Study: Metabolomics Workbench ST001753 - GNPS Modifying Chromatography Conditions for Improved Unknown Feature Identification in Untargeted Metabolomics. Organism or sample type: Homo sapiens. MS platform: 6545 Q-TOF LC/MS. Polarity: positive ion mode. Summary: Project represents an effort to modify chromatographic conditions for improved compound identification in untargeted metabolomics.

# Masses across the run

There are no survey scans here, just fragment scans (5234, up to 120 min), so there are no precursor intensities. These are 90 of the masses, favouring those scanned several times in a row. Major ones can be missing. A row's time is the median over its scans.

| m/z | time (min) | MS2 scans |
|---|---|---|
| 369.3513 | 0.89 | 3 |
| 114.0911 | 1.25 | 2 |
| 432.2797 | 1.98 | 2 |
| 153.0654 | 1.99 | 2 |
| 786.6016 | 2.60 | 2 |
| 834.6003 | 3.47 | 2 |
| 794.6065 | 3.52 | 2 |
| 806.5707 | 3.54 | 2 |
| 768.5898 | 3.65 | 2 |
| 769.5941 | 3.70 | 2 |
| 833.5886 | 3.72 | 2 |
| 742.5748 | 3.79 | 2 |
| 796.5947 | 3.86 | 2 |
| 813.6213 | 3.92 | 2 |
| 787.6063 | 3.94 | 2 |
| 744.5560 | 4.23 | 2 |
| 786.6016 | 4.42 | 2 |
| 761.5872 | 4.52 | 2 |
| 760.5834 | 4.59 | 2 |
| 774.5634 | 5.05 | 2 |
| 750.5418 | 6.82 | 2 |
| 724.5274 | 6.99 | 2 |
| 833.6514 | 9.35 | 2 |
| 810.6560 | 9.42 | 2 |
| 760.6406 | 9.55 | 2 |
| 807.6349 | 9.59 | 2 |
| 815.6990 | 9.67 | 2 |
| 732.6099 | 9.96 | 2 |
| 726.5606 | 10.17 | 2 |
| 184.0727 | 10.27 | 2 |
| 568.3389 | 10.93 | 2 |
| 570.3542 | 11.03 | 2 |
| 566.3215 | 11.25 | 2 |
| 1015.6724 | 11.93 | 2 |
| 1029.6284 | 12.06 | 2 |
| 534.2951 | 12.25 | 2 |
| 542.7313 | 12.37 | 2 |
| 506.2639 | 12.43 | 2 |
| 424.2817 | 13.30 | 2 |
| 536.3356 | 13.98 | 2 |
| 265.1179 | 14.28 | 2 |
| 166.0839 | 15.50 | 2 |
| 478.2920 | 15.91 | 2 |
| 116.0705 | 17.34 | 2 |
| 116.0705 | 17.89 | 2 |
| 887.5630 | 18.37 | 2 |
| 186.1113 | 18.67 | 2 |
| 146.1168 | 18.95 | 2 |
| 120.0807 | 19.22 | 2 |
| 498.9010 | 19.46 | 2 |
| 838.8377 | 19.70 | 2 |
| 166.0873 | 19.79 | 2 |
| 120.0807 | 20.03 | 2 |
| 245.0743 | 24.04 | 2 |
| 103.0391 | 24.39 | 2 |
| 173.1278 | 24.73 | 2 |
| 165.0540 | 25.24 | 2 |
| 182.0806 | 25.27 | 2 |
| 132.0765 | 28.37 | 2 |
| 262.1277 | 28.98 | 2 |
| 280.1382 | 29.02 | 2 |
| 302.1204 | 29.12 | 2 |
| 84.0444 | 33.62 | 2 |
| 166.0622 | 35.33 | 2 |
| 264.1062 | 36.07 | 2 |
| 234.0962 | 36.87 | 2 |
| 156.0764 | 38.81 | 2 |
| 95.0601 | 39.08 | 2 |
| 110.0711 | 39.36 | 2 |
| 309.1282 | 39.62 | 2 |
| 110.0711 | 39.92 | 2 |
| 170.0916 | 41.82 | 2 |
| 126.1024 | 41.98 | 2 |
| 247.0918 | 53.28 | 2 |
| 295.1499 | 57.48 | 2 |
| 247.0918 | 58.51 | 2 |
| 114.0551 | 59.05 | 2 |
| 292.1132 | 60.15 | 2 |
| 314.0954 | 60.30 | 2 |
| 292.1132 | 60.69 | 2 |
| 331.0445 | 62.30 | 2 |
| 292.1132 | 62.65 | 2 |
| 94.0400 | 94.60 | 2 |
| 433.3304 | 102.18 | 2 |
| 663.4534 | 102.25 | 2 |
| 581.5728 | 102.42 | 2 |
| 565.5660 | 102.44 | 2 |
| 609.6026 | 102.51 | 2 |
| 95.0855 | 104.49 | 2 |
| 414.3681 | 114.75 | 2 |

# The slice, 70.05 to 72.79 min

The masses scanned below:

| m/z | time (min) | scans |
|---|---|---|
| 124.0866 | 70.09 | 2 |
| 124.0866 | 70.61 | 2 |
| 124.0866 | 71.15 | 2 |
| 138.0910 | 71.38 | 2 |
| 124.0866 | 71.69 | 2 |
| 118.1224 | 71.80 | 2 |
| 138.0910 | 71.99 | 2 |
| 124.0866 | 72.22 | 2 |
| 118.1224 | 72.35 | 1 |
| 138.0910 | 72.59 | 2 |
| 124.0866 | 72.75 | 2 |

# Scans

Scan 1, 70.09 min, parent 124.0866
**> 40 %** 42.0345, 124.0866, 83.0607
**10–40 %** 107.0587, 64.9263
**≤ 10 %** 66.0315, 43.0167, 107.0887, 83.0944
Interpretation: Composition C6H10N3+; not identified further.
Peak assignments:
m/z 42.0345 C2H4N+ (C4H6N2 lost)
m/z 83.0607 C4H7N2+ (C2H3N lost)
m/z 124.0866 C6H10N3+ precursor

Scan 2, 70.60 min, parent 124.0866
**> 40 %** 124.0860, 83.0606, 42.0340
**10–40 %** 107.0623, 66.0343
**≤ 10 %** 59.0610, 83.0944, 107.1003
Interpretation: Composition C6H10N3+; not identified further.
Peak assignments:
m/z 42.0340 C2H4N+ (C4H6N2 lost)
m/z 66.0343 C4H4N+ (C2H6N2 lost)
m/z 83.0606 C4H7N2+ (C2H3N lost)
m/z 124.0860 C6H10N3+ precursor

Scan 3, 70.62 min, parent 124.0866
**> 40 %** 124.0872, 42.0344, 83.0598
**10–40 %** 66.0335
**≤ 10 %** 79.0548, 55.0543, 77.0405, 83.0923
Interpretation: Composition C6H10N3+; not identified further.
Peak assignments:
m/z 42.0344 C2H4N+ (C4H6N2 lost)
m/z 55.0543 C4H7+ (C2H3N3 lost)
m/z 66.0335 C4H4N+ (C2H6N2 lost)
m/z 83.0598 C4H7N2+ (C2H3N lost)
m/z 124.0872 C6H10N3+ precursor

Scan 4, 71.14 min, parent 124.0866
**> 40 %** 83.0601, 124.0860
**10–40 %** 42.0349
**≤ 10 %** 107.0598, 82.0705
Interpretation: Composition C6H10N3+; not identified further. Class: Organonitrogen compounds.
Peak assignments:
m/z 83.0601 C4H7N2+ (C2H3N lost)
m/z 107.0598 C6H7N2+ (NH3 lost)
m/z 124.0860 C6H10N3+ precursor

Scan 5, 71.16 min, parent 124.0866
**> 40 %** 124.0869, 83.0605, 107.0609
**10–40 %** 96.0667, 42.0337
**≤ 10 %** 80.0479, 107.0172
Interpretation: Composition C6H10N3+; not identified further.
Peak assignments:
m/z 42.0337 C2H4N+ (C4H6N2 lost)
m/z 83.0605 C4H7N2+ (C2H3N lost)
m/z 107.0609 C6H7N2+ (NH3 lost)
m/z 124.0869 C6H10N3+ precursor

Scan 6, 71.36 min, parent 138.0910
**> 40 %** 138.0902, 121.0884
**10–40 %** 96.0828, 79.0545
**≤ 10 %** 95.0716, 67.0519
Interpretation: Likely formula C8H11NO ([M+H]+, ion C8H12NO+).
Chance of each structure:
2-Acetyl-1-ethylpyrrole, CCn1cccc1C(C)=O as [M+H]+: 0.34
1-hydroxy-2,3,4-trimethylpyridin-1-ium, Cc1cc[n+](O)c(C)c1C as [M]+: 0.03
3-ethyl-1-hydroxy-2-methylpyridin-1-ium, CCc1ccc[n+](O)c1C as [M]+: 0.03
other: 0.60
Peak assignments:
m/z 79.0545 C6H7+ (C2H5NO lost)
m/z 121.0884 C8H11N+•
m/z 138.0902 C8H12NO+ precursor

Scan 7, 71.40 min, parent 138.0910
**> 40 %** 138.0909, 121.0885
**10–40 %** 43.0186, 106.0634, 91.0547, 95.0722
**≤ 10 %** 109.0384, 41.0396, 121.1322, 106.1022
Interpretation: Composition C8H12NO+; not identified further.
Chance of each structure:
2,4,6-Trimethylpyridine 1-oxide, Cc1cc(C)[n+]([O-])c(C)c1 as [M+H]+: 0.17
1-hydroxy-3,4,5-trimethylpyridin-1-ium, Cc1c[n+](O)cc(C)c1C as [M]+: 0.09
1-hydroxy-2,3,4-trimethylpyridin-1-ium, Cc1cc[n+](O)c(C)c1C as [M]+: 0.09
1-hydroxy-2,3,6-trimethylpyridin-1-ium, Cc1ccc(C)[n+](O)c1C as [M]+: 0.08
2,4,5-trimethyl-1-oxidopyridin-1-ium, Cc1cc(C)[n+]([O-])cc1C as [M+H]+: 0.04
other: 0.53
Peak assignments:
m/z 43.0186 C2H3O+ (C6H9N lost)
m/z 91.0547 C7H7+ (CH5NO lost)
m/z 121.0885 C8H11N+•
m/z 138.0909 C8H12NO+ precursor

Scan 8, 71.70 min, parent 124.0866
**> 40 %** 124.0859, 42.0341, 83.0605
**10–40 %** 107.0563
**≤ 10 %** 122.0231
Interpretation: Composition C6H10N3+; not identified further.
Peak assignments:
m/z 42.0341 C2H4N+ (C4H6N2 lost)
m/z 83.0605 C4H7N2+ (C2H3N lost)
m/z 124.0859 C6H10N3+ precursor

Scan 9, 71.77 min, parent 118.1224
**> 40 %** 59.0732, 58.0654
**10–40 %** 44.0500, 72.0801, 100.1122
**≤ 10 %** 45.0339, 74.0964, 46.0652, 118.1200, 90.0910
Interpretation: Composition C6H16NO+; not identified further. Class: Organonitrogen compounds.
Peak assignments:
m/z 44.0500 C2H6N+ (C4H10O lost)
m/z 45.0339 C2H5O+ (C4H11N lost)
m/z 58.0654 C3H8N+ (C3H8O lost)
m/z 72.0801 C4H10N+ (C2H6O lost)
m/z 74.0964 C4H12N+ (C2H4O lost)
m/z 100.1122 C6H14N+ (H2O lost)

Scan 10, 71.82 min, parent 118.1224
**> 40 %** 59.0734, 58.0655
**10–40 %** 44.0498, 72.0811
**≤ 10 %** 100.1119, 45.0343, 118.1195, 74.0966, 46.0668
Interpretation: Composition C6H16NO+; not identified further. Class: Organonitrogen compounds.
Peak assignments:
m/z 44.0498 C2H6N+ (C4H10O lost)
m/z 45.0343 C2H5O+ (C4H11N lost)
m/z 58.0655 C3H8N+ (C3H8O lost)
m/z 72.0811 C4H10N+ (C2H6O lost)
m/z 100.1119 C6H14N+ (H2O lost)

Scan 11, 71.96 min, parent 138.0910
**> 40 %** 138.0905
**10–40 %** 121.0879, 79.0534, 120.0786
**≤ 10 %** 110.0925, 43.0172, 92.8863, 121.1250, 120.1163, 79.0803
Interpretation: Composition C8H12NO+; not identified further.
Chance of each structure:
2,4,6-Trimethylpyridine 1-oxide, Cc1cc(C)[n+]([O-])c(C)c1 as [M+H]+: 0.08
1-hydroxy-2,4,5-trimethylpyridin-1-ium, Cc1cc(C)[n+](O)cc1C as [M]+: 0.04
1-hydroxy-2,3,6-trimethylpyridin-1-ium, Cc1ccc(C)[n+](O)c1C as [M]+: 0.04
other: 0.84
Peak assignments:
m/z 43.0172 C2H3O+ (C6H9N lost)
m/z 79.0534 C6H7+ (C2H5NO lost)
m/z 121.0879 C8H11N+•
m/z 138.0905 C8H12NO+ precursor

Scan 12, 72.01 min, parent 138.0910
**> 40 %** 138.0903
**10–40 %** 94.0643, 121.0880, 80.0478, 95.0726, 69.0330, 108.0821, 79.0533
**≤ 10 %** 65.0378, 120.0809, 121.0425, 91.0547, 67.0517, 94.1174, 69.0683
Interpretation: Likely formula C8H11NO ([M+H]+, ion C8H12NO+).
Chance of each structure for C8H11NO [M+H]+:
1,2,3,4,5,6-hexahydro-7H-cyclopenta[b]pyridin-7-one, O=C1CCC2=C1NCCC2: 0.08
6-methoxy-2-methyl-3H-azepine, COC1=CN=C(C)CC=C1: 0.04
C=C1C=C[N+]2([O-])CCCC12 (in silico): 0.03
other: 0.85
Peak assignments:
m/z 65.0378 C5H5+ (C3H7NO lost)
m/z 69.0330 C4H5O+ (C4H7N lost)
m/z 79.0533 C6H7+ (C2H5NO lost)
m/z 91.0547 C7H7+ (CH5NO lost)
m/z 94.0643 C6H8N+ (C2H4O lost)
m/z 120.0809 C8H10N+ (H2O lost)
m/z 121.0880 C8H11N+•
m/z 138.0903 C8H12NO+ precursor

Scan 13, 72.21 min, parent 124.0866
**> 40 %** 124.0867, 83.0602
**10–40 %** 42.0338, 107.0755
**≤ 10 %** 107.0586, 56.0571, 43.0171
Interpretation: Composition C6H10N3+; not identified further.
Peak assignments:
m/z 42.0338 C2H4N+ (C4H6N2 lost)
m/z 83.0602 C4H7N2+ (C2H3N lost)
m/z 124.0867 C6H10N3+ precursor

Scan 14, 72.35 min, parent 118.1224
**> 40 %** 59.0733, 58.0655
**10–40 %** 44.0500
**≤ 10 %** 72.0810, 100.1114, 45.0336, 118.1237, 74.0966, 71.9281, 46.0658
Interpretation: Composition C6H16NO+; not identified further. Class: Organonitrogen compounds.
Peak assignments:
m/z 44.0500 C2H6N+ (C4H10O lost)
m/z 45.0336 C2H5O+ (C4H11N lost)
m/z 58.0655 C3H8N+ (C3H8O lost)
m/z 72.0810 C4H10N+ (C2H6O lost)
m/z 100.1114 C6H14N+ (H2O lost)
m/z 118.1237 C6H16NO+ precursor

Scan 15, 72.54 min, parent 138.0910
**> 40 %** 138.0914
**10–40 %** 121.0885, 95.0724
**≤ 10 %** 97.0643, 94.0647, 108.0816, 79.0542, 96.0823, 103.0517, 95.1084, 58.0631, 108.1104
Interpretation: Composition C8H12NO+; not identified further. Class: Pyridines and derivatives.
Chance of each structure for C8H12NO [M]+:
1-hydroxy-2,4,6-trimethylpyridin-1-ium, Cc1cc(C)[n+](O)c(C)c1: 0.15
1-hydroxy-2,3,4-trimethylpyridin-1-ium, Cc1cc[n+](O)c(C)c1C: 0.10
1-hydroxy-2,4,5-trimethylpyridin-1-ium, Cc1cc(C)[n+](O)cc1C: 0.10
1-hydroxy-2,3,6-trimethylpyridin-1-ium, Cc1ccc(C)[n+](O)c1C: 0.08
other: 0.57
Peak assignments:
m/z 79.0542 C6H7+ (C2H5NO lost)
m/z 94.0647 C6H8N+ (C2H4O lost)
m/z 97.0643 C6H9O+ (C2H3N lost)
m/z 121.0885 C8H11N+•
m/z 138.0914 C8H12NO+ precursor

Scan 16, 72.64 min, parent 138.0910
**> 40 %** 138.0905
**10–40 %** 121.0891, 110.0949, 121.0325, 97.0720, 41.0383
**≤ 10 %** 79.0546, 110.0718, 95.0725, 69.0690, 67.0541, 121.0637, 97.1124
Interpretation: Likely formula C8H11NO ([M+H]+, ion C8H12NO+).
Peak assignments:
m/z 41.0383 C3H5+ (C5H7NO lost)
m/z 67.0541 C5H7+ (C3H5NO lost)
m/z 69.0690 C5H9+ (C3H3NO lost)
m/z 79.0546 C6H7+ (C2H5NO lost)
m/z 121.0637 C8H9O+ (NH3 lost)
m/z 121.0891 C8H11N+•
m/z 138.0905 C8H12NO+ precursor

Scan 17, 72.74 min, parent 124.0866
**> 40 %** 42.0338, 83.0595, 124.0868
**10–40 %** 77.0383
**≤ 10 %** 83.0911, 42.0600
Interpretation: Composition C6H10N3+; not identified further. Class: Organonitrogen compounds.
Peak assignments:
m/z 42.0338 C2H4N+ (C4H6N2 lost)
m/z 83.0595 C4H7N2+ (C2H3N lost)
m/z 124.0868 C6H10N3+ precursor

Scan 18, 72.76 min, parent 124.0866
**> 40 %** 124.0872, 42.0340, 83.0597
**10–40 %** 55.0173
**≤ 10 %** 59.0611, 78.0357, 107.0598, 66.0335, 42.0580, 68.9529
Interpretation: Composition C6H10N3+; not identified further.
Peak assignments:
m/z 42.0340 C2H4N+ (C4H6N2 lost)
m/z 59.0611 C2H7N2+ (C4H3N lost)
m/z 66.0335 C4H4N+ (C2H6N2 lost)
m/z 83.0597 C4H7N2+ (C2H3N lost)
m/z 107.0598 C6H7N2+ (NH3 lost)
m/z 124.0872 C6H10N3+ precursor

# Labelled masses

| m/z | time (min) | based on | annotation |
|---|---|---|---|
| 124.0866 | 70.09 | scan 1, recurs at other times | C6H10N3+ (perhaps background, or a peak's tail) |
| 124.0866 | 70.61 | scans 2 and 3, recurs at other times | C6H10N3+ (perhaps background, or a peak's tail) |
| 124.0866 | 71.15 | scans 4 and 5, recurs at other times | C6H10N3+ (perhaps background, or a peak's tail) |
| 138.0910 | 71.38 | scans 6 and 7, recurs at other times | probably C8H11NO [M+H]+ (perhaps background, or a peak's tail) |
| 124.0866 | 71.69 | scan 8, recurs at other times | C6H10N3+ (perhaps background, or a peak's tail) |
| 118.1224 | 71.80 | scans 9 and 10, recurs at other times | C6H16NO+ (perhaps background, or a peak's tail) |
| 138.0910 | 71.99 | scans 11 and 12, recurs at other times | probably C8H11NO [M+H]+ (perhaps background, or a peak's tail) |
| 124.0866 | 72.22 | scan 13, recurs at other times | C6H10N3+ (perhaps background, or a peak's tail) |
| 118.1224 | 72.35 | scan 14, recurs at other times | C6H16NO+ (perhaps background, or a peak's tail) |
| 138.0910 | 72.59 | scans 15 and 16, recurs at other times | probably C8H11NO [M+H]+ (perhaps background, or a peak's tail) |
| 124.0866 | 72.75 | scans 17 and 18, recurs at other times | C6H10N3+ (perhaps background, or a peak's tail) |